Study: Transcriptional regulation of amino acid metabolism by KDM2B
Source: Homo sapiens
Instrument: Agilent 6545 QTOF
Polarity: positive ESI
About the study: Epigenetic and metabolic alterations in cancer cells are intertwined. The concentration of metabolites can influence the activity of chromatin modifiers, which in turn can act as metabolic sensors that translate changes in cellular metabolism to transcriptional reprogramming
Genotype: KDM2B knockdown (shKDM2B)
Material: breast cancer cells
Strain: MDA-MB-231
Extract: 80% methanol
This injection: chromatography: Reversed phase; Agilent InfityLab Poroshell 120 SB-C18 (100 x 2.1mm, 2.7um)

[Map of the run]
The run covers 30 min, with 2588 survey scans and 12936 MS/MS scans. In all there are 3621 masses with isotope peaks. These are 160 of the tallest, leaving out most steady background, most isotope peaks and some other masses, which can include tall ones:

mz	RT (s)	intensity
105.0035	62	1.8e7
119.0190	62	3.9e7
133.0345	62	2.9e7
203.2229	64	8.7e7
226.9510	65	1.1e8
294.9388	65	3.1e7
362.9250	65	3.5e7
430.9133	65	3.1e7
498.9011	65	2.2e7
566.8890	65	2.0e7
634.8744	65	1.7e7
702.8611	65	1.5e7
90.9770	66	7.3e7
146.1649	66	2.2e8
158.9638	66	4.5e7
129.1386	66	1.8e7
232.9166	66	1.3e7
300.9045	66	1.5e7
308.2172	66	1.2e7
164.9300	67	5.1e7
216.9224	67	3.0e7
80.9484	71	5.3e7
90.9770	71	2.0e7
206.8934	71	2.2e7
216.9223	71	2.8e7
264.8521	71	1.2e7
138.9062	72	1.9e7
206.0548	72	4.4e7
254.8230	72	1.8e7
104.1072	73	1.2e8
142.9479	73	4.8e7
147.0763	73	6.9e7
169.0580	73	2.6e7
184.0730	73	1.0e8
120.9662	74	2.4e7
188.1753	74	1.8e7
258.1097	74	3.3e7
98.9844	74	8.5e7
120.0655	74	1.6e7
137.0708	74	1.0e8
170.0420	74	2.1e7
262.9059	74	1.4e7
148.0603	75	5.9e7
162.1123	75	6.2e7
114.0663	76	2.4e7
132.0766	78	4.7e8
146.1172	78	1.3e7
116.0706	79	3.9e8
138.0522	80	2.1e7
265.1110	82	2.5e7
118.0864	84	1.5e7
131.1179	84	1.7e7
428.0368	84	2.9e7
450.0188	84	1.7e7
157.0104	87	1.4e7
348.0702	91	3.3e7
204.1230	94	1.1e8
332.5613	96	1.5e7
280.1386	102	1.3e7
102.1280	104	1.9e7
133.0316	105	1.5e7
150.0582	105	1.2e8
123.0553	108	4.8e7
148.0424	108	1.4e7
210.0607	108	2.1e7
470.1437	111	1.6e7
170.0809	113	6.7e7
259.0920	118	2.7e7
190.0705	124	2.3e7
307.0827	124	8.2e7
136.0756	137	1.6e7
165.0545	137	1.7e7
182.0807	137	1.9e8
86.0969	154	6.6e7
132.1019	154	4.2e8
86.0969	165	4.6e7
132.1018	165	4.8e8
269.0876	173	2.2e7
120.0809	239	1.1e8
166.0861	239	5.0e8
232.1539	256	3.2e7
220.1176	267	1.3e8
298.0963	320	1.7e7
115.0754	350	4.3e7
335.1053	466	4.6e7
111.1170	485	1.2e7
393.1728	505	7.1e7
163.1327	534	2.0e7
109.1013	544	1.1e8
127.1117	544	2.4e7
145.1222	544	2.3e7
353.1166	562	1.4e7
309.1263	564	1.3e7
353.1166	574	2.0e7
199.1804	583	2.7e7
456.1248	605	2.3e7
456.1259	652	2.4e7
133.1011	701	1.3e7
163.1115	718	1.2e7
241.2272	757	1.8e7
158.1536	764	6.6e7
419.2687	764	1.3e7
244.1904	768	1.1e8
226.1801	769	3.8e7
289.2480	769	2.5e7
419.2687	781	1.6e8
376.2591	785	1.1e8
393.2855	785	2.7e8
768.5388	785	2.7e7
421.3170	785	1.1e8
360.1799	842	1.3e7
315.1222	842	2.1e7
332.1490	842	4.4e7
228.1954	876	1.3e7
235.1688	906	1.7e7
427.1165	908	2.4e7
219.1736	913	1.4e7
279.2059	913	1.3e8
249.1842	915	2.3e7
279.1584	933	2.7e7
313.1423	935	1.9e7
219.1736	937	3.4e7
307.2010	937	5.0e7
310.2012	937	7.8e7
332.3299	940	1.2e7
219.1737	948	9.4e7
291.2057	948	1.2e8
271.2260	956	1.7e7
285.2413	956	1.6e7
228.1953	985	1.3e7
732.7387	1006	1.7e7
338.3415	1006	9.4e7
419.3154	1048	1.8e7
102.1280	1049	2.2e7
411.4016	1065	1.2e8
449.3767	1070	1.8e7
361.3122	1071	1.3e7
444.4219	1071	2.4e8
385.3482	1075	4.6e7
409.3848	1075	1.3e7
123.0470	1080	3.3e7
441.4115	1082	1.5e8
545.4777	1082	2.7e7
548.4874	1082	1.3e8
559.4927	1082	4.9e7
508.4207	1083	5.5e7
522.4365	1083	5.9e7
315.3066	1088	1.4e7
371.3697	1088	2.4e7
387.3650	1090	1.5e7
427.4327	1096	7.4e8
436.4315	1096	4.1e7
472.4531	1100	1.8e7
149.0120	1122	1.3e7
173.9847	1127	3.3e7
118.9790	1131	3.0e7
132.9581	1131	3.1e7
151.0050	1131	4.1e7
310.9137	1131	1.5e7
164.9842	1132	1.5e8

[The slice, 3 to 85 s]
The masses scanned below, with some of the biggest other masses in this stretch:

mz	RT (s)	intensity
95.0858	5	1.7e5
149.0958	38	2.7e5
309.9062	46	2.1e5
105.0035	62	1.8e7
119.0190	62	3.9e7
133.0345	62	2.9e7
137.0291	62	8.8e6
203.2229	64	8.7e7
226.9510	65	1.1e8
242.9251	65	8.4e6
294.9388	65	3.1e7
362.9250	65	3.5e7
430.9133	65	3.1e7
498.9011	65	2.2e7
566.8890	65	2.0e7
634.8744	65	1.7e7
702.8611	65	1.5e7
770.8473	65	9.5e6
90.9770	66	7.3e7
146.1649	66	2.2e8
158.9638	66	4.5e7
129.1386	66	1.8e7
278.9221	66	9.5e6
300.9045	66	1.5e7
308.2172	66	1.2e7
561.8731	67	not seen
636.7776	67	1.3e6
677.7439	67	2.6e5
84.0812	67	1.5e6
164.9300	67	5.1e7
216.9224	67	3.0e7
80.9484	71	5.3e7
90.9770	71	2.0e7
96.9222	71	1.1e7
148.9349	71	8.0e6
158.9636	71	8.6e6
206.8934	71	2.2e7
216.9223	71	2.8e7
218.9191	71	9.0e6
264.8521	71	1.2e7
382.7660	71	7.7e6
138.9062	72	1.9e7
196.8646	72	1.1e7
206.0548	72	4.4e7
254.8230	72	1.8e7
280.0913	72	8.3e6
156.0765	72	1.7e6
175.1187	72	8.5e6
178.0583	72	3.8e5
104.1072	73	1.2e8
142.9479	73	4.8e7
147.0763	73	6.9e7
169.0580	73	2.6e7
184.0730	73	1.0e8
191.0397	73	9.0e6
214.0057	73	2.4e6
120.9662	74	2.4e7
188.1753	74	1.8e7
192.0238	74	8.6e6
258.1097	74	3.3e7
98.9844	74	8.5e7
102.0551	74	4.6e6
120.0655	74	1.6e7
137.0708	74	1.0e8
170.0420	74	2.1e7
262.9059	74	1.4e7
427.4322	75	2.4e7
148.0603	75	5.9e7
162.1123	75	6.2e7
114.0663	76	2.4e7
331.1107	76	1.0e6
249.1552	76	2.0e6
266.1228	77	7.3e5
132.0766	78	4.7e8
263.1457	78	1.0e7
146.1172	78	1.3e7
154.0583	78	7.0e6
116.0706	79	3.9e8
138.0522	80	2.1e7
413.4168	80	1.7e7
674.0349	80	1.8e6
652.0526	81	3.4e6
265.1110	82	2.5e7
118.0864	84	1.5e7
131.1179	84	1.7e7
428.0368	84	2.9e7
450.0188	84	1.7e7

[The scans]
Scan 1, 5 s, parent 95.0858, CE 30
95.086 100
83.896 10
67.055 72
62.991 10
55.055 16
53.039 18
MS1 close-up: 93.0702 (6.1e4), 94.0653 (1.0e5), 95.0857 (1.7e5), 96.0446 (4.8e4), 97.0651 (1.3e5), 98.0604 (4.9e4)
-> Ion formula C7H11+; adduct and structure open. A better scan would help confirm this.
Possible structures for C7H12O [M+H-H2O]+ (probability):
- 2E,4Z-Heptadien-1-ol, CCC=CC=CCO (0.12)
- not listed (0.88)
Peak assignments:
- m/z 53.039 C4H5+ (loss of C3H6)
- m/z 55.055 C4H7+ (loss of C3H4)
- m/z 67.055 C5H7+ (loss of C2H4)
- m/z 95.086 precursor

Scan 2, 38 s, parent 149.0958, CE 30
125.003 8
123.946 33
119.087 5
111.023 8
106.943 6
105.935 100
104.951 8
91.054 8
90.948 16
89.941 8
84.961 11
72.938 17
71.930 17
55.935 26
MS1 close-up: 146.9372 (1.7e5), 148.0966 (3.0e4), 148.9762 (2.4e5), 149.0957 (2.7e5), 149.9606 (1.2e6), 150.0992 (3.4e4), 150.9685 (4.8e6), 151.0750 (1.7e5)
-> Ion formula probably C10H13O+. Much of the strong signal is not assigned to this ion.

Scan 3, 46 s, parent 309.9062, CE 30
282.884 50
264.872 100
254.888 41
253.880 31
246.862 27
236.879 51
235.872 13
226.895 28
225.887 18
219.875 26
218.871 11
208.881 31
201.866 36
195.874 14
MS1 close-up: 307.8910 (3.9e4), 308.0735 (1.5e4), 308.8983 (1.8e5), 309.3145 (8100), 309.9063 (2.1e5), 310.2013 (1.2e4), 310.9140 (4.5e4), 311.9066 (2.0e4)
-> Likely inorganic or metal-containing ion.

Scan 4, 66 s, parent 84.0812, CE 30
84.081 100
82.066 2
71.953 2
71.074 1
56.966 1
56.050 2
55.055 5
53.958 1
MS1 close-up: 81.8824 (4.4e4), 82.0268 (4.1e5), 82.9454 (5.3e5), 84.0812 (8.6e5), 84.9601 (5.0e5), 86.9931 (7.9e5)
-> Ion formula C5H10N+; adduct and structure open.
Possible structures for C5H9N [M+H]+ (probability):
- 1,2,3,6-Tetrahydropyridine, C1=CCNCC1 (0.21)
- 2-methyl-1-azabicyclo[1.1.1]pentane, CC1C2CN1C2 (0.07)
- 1-Piperideine, C1=NCCCC1 (0.06)
- not listed (0.66)
Peak assignments:
- m/z 55.055 C4H7+ (loss of CH3N)
- m/z 56.050 C3H6N+ (loss of C2H4)
- m/z 84.081 precursor

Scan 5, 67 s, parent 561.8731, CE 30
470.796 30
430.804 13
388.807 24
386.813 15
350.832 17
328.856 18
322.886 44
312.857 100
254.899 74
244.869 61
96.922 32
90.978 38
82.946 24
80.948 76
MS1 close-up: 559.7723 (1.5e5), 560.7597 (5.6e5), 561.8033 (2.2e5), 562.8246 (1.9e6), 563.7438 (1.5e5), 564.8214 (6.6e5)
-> Likely inorganic or metal-containing ion.

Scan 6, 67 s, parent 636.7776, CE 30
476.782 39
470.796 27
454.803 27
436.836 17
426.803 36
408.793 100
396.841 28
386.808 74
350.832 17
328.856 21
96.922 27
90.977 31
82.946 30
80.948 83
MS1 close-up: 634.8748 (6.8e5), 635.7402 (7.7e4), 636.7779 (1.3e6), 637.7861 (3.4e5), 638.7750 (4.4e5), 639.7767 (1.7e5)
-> Likely inorganic or metal-containing ion.

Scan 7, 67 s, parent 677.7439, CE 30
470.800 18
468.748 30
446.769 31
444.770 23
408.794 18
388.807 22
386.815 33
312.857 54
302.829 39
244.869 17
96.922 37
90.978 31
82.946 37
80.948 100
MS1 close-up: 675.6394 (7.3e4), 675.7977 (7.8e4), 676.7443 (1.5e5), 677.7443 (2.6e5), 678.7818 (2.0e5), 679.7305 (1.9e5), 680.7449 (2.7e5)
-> Likely inorganic or metal-containing ion.

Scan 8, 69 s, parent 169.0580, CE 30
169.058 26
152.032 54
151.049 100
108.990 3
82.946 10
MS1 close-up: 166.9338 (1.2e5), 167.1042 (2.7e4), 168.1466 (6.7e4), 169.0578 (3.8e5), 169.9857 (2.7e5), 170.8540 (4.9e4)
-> [M+Na]+ of C5H10N2O3, probably Glutamine, NC(=O)CCC(N)C(=O)O. Class: Carboxylic acids and derivatives.
Possible structures for C5H10N2O3 [M+Na]+ (probability):
- Glutamine, NC(=O)CCC(N)C(=O)O (0.74)
- Isoglutamine, NC(=O)C(N)CCC(=O)O (0.04)
- not listed (0.22)
Peak assignments:
- m/z 151.049 C5H8N2NaO2+ (loss of H2O)
- m/z 152.032 C5H7NNaO3+ (loss of NH3)
- m/z 169.058 precursor

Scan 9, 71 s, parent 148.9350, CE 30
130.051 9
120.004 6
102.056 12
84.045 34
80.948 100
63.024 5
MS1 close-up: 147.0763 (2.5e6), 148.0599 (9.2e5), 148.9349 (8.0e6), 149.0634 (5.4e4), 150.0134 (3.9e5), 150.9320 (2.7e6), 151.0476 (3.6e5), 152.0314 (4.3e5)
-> Formula: undetermined. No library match.

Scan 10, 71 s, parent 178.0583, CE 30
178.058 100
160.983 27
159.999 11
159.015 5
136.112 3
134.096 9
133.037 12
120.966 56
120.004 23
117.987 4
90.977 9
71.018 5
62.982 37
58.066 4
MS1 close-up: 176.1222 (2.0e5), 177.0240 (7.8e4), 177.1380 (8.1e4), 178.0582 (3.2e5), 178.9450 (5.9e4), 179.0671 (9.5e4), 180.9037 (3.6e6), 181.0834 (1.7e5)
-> Ion formula C6H9N3NaO2+; adduct and structure open.

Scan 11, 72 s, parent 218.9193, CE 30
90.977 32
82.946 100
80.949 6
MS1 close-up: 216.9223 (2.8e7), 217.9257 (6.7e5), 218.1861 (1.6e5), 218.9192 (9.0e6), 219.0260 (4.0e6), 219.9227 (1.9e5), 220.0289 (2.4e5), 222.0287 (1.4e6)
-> Ion formula probably C3HCl2F3NaO2+.
Possible structures for C3HCl2F3O2 [M+Na]+ (probability):
- dichloromethyl 2,2,2-trifluoroacetate, O=C(OC(Cl)Cl)C(F)(F)F (0.36)
- not listed (0.64)
Peak assignments:
- m/z 82.946 CHCl2+

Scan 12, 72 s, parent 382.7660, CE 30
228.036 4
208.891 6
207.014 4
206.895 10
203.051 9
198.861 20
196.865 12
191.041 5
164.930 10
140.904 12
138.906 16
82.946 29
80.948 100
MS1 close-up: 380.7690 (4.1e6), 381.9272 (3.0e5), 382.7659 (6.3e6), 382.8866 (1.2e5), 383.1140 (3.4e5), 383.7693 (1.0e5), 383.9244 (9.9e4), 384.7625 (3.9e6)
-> Likely inorganic or metal-containing ion.

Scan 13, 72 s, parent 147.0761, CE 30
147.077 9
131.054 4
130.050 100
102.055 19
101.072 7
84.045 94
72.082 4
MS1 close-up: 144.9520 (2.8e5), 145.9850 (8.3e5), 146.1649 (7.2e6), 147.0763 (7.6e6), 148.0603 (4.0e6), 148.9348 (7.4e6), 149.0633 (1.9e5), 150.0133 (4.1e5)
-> Appears at about the same time as scan 8, and together they fit one molecule, C5H10N2O3, as [M+Na]+ there and [M+H]+ here. So this ion is probably C5H11N2O3+.
Peak assignments:
- m/z 84.045 C4H6NO+ (loss of CH5NO2)
- m/z 101.072 C4H9N2O+ (loss of CH2O2)
- m/z 102.055 C4H8NO2+ (loss of CH3NO)
- m/z 130.050 C5H8NO3+ (loss of NH3)
- m/z 147.077 precursor

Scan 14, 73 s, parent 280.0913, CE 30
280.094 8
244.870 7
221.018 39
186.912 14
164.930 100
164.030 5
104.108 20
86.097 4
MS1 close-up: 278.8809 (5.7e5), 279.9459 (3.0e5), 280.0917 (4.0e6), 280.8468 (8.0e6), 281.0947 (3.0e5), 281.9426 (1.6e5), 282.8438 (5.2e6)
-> Ion formula C8H20NNaO6P+; adduct and structure open. Much of the strong signal is not assigned to this ion. The spectrum may be mixed.

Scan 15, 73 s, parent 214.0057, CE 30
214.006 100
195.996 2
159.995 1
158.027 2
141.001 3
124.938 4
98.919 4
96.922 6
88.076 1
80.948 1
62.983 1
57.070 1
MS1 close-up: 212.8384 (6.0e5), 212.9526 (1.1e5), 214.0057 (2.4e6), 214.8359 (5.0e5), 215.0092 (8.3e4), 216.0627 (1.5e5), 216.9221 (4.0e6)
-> Losses from the precursor: H2O to 195.996. Formula: undetermined. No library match.

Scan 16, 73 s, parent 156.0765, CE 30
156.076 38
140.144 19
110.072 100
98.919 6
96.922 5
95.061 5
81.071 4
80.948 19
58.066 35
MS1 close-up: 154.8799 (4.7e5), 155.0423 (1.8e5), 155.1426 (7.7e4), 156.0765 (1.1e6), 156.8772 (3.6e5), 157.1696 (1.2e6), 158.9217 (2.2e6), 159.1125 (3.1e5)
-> [M+H]+ of C6H9N3O2, probably histidine, NC(Cc1c[nH]cn1)C(=O)O. Class: Carboxylic acids and derivatives.
Possible structures for C6H9N3O2 [M+H]+ (probability):
- histidine, NC(Cc1c[nH]cn1)C(=O)O (0.71)
- 2-(2-amino-1H-imidazol-5-yl)propanoic acid, CC(C(=O)O)c1cnc(N)[nH]1 (0.04)
- not listed (0.25)
Peak assignments:
- m/z 58.066 C3H8N+ (loss of C3H2N2O2)
- m/z 95.061 C5H7N2+ (loss of CH3NO2)
- m/z 110.072 C5H8N3+ histidine immonium
- m/z 156.076 precursor

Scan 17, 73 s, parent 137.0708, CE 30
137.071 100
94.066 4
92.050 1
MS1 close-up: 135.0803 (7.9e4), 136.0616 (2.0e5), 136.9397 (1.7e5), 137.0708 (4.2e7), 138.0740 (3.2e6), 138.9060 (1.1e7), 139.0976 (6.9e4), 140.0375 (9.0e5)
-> Ion formula C7H9N2O+; adduct and structure open.
Peak assignments:
- m/z 92.050 C6H6N+ (loss of CH3NO)
- m/z 94.066 C6H8N+ (loss of HNCO)
- m/z 137.071 precursor

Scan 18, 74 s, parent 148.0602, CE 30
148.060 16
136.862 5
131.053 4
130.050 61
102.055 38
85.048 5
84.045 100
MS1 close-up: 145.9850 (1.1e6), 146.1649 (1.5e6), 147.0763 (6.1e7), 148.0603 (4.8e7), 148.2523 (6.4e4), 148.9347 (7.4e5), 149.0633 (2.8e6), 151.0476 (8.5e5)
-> glutamic acid, C5H9NO4, [M+H]+, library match (level 2). SMILES NC(CCC(=O)O)C(=O)O. (Organic acids and derivatives / Carboxylic acids and derivatives).
Peak assignments:
- m/z 84.045 C4H6NO+ (loss of CH2O2 + H2O)
- m/z 102.055 C4H8NO2+ (loss of CH2O2)
- m/z 130.050 C5H8NO3+ (loss of H2O)
- m/z 148.060 precursor

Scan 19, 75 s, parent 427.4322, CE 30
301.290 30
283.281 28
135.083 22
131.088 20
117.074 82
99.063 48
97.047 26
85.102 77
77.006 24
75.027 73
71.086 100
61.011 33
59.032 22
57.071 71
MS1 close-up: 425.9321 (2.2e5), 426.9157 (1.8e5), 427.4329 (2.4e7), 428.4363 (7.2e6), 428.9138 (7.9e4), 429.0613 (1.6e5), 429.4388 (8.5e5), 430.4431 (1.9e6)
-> By mass alone: 85.102 C6H13+, 71.086 C5H11+. Formula: undetermined. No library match.

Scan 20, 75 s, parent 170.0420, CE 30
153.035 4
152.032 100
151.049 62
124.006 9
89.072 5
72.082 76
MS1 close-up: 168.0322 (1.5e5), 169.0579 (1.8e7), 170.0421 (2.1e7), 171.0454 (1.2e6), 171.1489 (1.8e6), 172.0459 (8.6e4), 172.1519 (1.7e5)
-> Elutes with scan 18, and together they fit one molecule, C5H9NO4, as [M+H]+ there and [M+Na]+ here. [M+Na]+ of C5H9NO4, probably glutamic acid, NC(CCC(=O)O)C(=O)O.

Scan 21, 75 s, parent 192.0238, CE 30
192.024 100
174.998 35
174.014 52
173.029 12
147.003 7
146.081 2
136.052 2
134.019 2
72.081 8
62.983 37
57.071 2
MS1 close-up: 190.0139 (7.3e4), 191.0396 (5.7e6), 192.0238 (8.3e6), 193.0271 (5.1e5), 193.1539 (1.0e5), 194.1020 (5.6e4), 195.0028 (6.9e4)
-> Appears at about the same time as scan 18, and together they fit one molecule, C5H9NO4, as [M+H]+ there and [M+2Na-H]+ here. From this scan alone: Losses from the precursor: NH3 to 174.998, H2O to 174.014, CH3NO to 147.003, C5H7NO3 to 62.983. Formula: undetermined. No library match.

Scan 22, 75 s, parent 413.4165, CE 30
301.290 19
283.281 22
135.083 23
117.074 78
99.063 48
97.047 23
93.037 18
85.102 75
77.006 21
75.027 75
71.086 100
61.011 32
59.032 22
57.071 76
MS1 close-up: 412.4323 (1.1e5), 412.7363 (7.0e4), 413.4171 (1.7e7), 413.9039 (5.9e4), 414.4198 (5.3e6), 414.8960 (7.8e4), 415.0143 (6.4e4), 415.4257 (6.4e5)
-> By mass alone: 85.102 C6H13+, 71.086 C5H11+. Formula: undetermined. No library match.

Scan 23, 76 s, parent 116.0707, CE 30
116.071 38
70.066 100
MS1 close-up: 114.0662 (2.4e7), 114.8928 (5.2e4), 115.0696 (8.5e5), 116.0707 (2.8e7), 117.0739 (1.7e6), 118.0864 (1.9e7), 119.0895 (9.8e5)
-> Ion formula C5H10NO2+; adduct and structure open. Possibly formed in the source.
Peak assignments:
- m/z 70.066 C4H8N+ (loss of CH2O2)
- m/z 116.071 precursor

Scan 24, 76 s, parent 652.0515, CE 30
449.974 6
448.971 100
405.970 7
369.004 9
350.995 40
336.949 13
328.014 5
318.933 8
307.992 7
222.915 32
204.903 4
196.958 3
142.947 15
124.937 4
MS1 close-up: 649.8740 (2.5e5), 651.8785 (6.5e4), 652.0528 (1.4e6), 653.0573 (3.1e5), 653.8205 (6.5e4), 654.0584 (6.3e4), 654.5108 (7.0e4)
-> Likely inorganic or metal-containing ion.

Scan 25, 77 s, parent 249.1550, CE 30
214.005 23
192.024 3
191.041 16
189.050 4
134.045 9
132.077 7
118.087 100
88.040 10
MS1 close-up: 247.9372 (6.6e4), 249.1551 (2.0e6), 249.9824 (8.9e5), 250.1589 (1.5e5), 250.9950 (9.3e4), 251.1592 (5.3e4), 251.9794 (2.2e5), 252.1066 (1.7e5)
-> By mass alone: 118.087 C5H12NO2+, 88.040 C3H6NO2+. Ranked ion formulas (unconfirmed): C9H21N4O4+, score 0.32. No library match.

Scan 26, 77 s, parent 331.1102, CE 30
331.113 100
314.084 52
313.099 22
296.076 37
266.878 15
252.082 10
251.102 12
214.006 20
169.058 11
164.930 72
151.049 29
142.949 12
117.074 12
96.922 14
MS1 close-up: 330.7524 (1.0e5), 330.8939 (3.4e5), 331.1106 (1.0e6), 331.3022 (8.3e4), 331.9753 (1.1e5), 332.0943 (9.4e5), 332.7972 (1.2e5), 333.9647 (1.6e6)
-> Ion formula C11H20N2NaO8+; adduct and structure open. This ion alone may not settle the call.

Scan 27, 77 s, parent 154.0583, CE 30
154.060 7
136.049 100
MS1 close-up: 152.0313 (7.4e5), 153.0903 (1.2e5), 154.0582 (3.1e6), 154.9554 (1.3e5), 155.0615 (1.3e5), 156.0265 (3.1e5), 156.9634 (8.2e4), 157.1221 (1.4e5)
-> [M+Na]+ of C4H9N3O2, probably Creatine, CN(CC(=O)O)C(=N)N. Class: Carboxylic acids and derivatives.
Possible structures for C4H9N3O2 [M+Na]+ (probability):
- Creatine, CN(CC(=O)O)C(=N)N (0.78)
- 2-carbamimidamidopropanoic acid, CC(NC(=N)N)C(=O)O (0.05)
- not listed (0.17)
Peak assignments:
- m/z 136.049 C4H7N3NaO+ (loss of H2O)
- m/z 154.060 precursor

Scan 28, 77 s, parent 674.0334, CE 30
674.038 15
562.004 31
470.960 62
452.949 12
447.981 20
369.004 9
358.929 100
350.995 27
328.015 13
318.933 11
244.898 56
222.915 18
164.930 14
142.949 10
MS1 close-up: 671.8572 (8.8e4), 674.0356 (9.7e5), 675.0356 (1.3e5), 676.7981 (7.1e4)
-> Likely inorganic or metal-containing ion.

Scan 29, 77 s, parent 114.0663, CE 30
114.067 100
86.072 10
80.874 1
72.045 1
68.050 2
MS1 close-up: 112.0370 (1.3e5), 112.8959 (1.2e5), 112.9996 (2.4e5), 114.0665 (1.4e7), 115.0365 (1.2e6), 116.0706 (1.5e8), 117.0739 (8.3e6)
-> Ion formula probably C4H8N3O+. Possibly formed in the source.
Peak assignments:
- m/z 72.045 C3H6NO+ (loss of CH2N2)
- m/z 86.072 C3H8N3+ (loss of CO)
- m/z 114.067 precursor

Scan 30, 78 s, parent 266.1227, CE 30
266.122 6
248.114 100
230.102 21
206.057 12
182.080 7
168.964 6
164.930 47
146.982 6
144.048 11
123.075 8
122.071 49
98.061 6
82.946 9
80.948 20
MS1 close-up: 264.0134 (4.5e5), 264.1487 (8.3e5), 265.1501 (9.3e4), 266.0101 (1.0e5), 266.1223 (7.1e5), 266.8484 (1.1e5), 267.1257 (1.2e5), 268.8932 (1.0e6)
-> Ion formula probably C10H20NO7+. This spectrum alone may not be enough to confirm it.

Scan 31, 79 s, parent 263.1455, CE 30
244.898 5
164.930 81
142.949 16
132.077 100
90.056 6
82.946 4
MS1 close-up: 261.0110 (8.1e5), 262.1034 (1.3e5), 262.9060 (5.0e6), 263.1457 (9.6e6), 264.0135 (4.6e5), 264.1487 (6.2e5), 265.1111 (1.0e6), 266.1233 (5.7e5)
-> Elutes with scan 27, and together they fit one molecule, C4H9N3O2, as [M+Na]+ there and [2M+H]+ here. The ion is then C8H19N6O4+.
Peak assignments:
- m/z 90.056 C3H8NO2+
- m/z 132.077 C4H10N3O2+

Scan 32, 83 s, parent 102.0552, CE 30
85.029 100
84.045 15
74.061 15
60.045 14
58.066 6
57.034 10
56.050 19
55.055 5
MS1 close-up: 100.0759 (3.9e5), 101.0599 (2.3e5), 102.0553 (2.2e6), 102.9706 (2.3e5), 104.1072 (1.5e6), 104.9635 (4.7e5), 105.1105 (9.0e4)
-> Comes out with scan 18, which has this ion among its fragments, so it may be a piece broken off in the ion source. Going by this scan only: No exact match. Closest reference: 3-Amino-2,2-dimethylpropanoic acid, CC(C)(CN)C(=O)O ([M+H]+ 118.0863), shifted by -16.0313 (-CH4). So [M+H]+ of C4H7NO2. The link is tentative.
Peak assignments:
- m/z 56.050 C3H6N+ (loss of CH2O2)
- m/z 84.045 C4H6NO+ (loss of H2O)
- m/z 85.029 C4H5O2+ (loss of NH3)

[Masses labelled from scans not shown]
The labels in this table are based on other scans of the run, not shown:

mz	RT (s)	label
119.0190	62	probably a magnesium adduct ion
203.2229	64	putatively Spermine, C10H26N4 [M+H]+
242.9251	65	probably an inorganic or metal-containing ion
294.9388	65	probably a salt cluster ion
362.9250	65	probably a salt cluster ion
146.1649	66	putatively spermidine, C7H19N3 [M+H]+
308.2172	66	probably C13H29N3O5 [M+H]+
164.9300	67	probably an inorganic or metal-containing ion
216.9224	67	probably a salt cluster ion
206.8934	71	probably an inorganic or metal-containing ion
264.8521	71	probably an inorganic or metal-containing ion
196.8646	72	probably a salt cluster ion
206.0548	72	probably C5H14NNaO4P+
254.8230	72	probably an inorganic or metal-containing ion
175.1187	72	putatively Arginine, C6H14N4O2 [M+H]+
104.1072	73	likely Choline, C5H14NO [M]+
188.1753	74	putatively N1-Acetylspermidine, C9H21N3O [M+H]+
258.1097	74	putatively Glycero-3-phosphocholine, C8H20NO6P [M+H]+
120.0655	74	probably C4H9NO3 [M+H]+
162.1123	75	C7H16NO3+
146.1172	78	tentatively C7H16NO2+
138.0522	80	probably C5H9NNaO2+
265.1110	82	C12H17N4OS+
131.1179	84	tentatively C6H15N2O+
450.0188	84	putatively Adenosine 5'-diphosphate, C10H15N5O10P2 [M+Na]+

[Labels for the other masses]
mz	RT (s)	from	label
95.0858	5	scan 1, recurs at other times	probably C7H11+ (perhaps background, or a peak's tail)
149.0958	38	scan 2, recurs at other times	tentatively C10H13O+ (the spectrum may be mixed) (perhaps background, or a peak's tail)
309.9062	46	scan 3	probably an inorganic or metal-containing ion
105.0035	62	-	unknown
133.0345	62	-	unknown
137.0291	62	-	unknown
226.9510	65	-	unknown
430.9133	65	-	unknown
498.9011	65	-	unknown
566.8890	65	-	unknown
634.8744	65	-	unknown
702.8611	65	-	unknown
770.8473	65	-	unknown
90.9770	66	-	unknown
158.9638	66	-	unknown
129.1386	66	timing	probably [M+H-NH3]+ of the molecule that gives 146.1649 (putatively spermidine)
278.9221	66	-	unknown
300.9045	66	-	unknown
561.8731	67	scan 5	probably an inorganic or metal-containing ion (not in the survey scan, so doubtful)
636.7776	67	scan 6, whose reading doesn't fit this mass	unknown
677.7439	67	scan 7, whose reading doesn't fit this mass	unknown
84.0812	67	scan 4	C5H10N+
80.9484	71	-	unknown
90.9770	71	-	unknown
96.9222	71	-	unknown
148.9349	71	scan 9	unknown
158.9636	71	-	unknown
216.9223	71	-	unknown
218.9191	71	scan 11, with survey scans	probably an isotope peak of 216.9223, and not the ion that its scan alone suggests
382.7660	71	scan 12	probably an inorganic or metal-containing ion
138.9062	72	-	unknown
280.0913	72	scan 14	probably C8H20NNaO6P+ (the spectrum may be mixed)
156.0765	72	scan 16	likely histidine, C6H9N3O2 [M+H]+
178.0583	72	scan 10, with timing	probably [M+Na]+ of the molecule that gives 156.0765 (likely histidine)
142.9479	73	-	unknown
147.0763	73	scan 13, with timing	probably [M+H]+ of the molecule that gives 169.0580 (likely Glutamine)
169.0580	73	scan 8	likely Glutamine, C5H10N2O3 [M+Na]+
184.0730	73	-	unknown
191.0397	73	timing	probably [M+2Na-H]+ of the molecule that gives 169.0580 (likely Glutamine)
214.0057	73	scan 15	unknown
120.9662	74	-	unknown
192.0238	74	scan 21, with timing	probably [M+2Na-H]+ of the molecule that gives 148.0603 (putatively glutamic acid)
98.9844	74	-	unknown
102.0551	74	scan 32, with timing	C4H8NO2+, probably an in-source fragment of the molecule that gives 148.0603 (putatively glutamic acid)
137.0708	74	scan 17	C7H9N2O+
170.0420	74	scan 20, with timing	probably [M+Na]+ of the molecule that gives 148.0603 (putatively glutamic acid)
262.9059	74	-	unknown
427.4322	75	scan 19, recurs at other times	unknown (perhaps background, or a peak's tail)
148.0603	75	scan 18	putatively glutamic acid, C5H9NO4 [M+H]+
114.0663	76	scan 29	tentatively C4H8N3O+
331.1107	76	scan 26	probably C11H20N2NaO8+
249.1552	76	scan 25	unknown
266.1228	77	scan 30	tentatively C10H20NO7+
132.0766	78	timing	probably [M+H]+ of the molecule that gives 154.0583 (likely Creatine)
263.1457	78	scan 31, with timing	probably [2M+H]+ of the molecule that gives 154.0583 (likely Creatine)
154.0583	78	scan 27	likely Creatine, C4H9N3O2 [M+Na]+
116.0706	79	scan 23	probably C5H10NO2+
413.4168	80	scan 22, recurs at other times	unknown (perhaps background, or a peak's tail)
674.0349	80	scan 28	probably an inorganic or metal-containing ion
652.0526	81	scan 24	probably an inorganic or metal-containing ion
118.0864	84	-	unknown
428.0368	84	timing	probably [M+H]+ of the molecule that gives 450.0188 (putatively Adenosine 5'-diphosphate)

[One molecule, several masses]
- At 66 s, 2 masses probably come from one molecule, putatively spermidine (C7H19N3): 146.1649 [M+H]+ and 129.1386 [M+H-NH3]+.
- At 72 s, 2 masses probably come from one molecule, likely histidine (C6H9N3O2): 156.0765 [M+H]+ and 178.0583 [M+Na]+.
- At 73 s, 3 masses probably come from one molecule, likely Glutamine (C5H10N2O3): 169.0580 [M+Na]+, 147.0763 [M+H]+ and 191.0397 [M+2Na-H]+.
- At 75 s, 4 masses probably come from one molecule, putatively glutamic acid (C5H9NO4): 148.0603 [M+H]+, 170.0420 [M+Na]+, 192.0238 [M+2Na-H]+ and 102.0551 fragment.
- At 78 s, 3 masses probably come from one molecule, likely Creatine (C4H9N3O2): 154.0583 [M+Na]+, 132.0766 [M+H]+ and 263.1457 [2M+H]+.
- At 84 s, 2 masses probably come from one molecule, putatively Adenosine 5'-diphosphate (C10H15N5O10P2): 450.0188 [M+Na]+ and 428.0368 [M+H]+.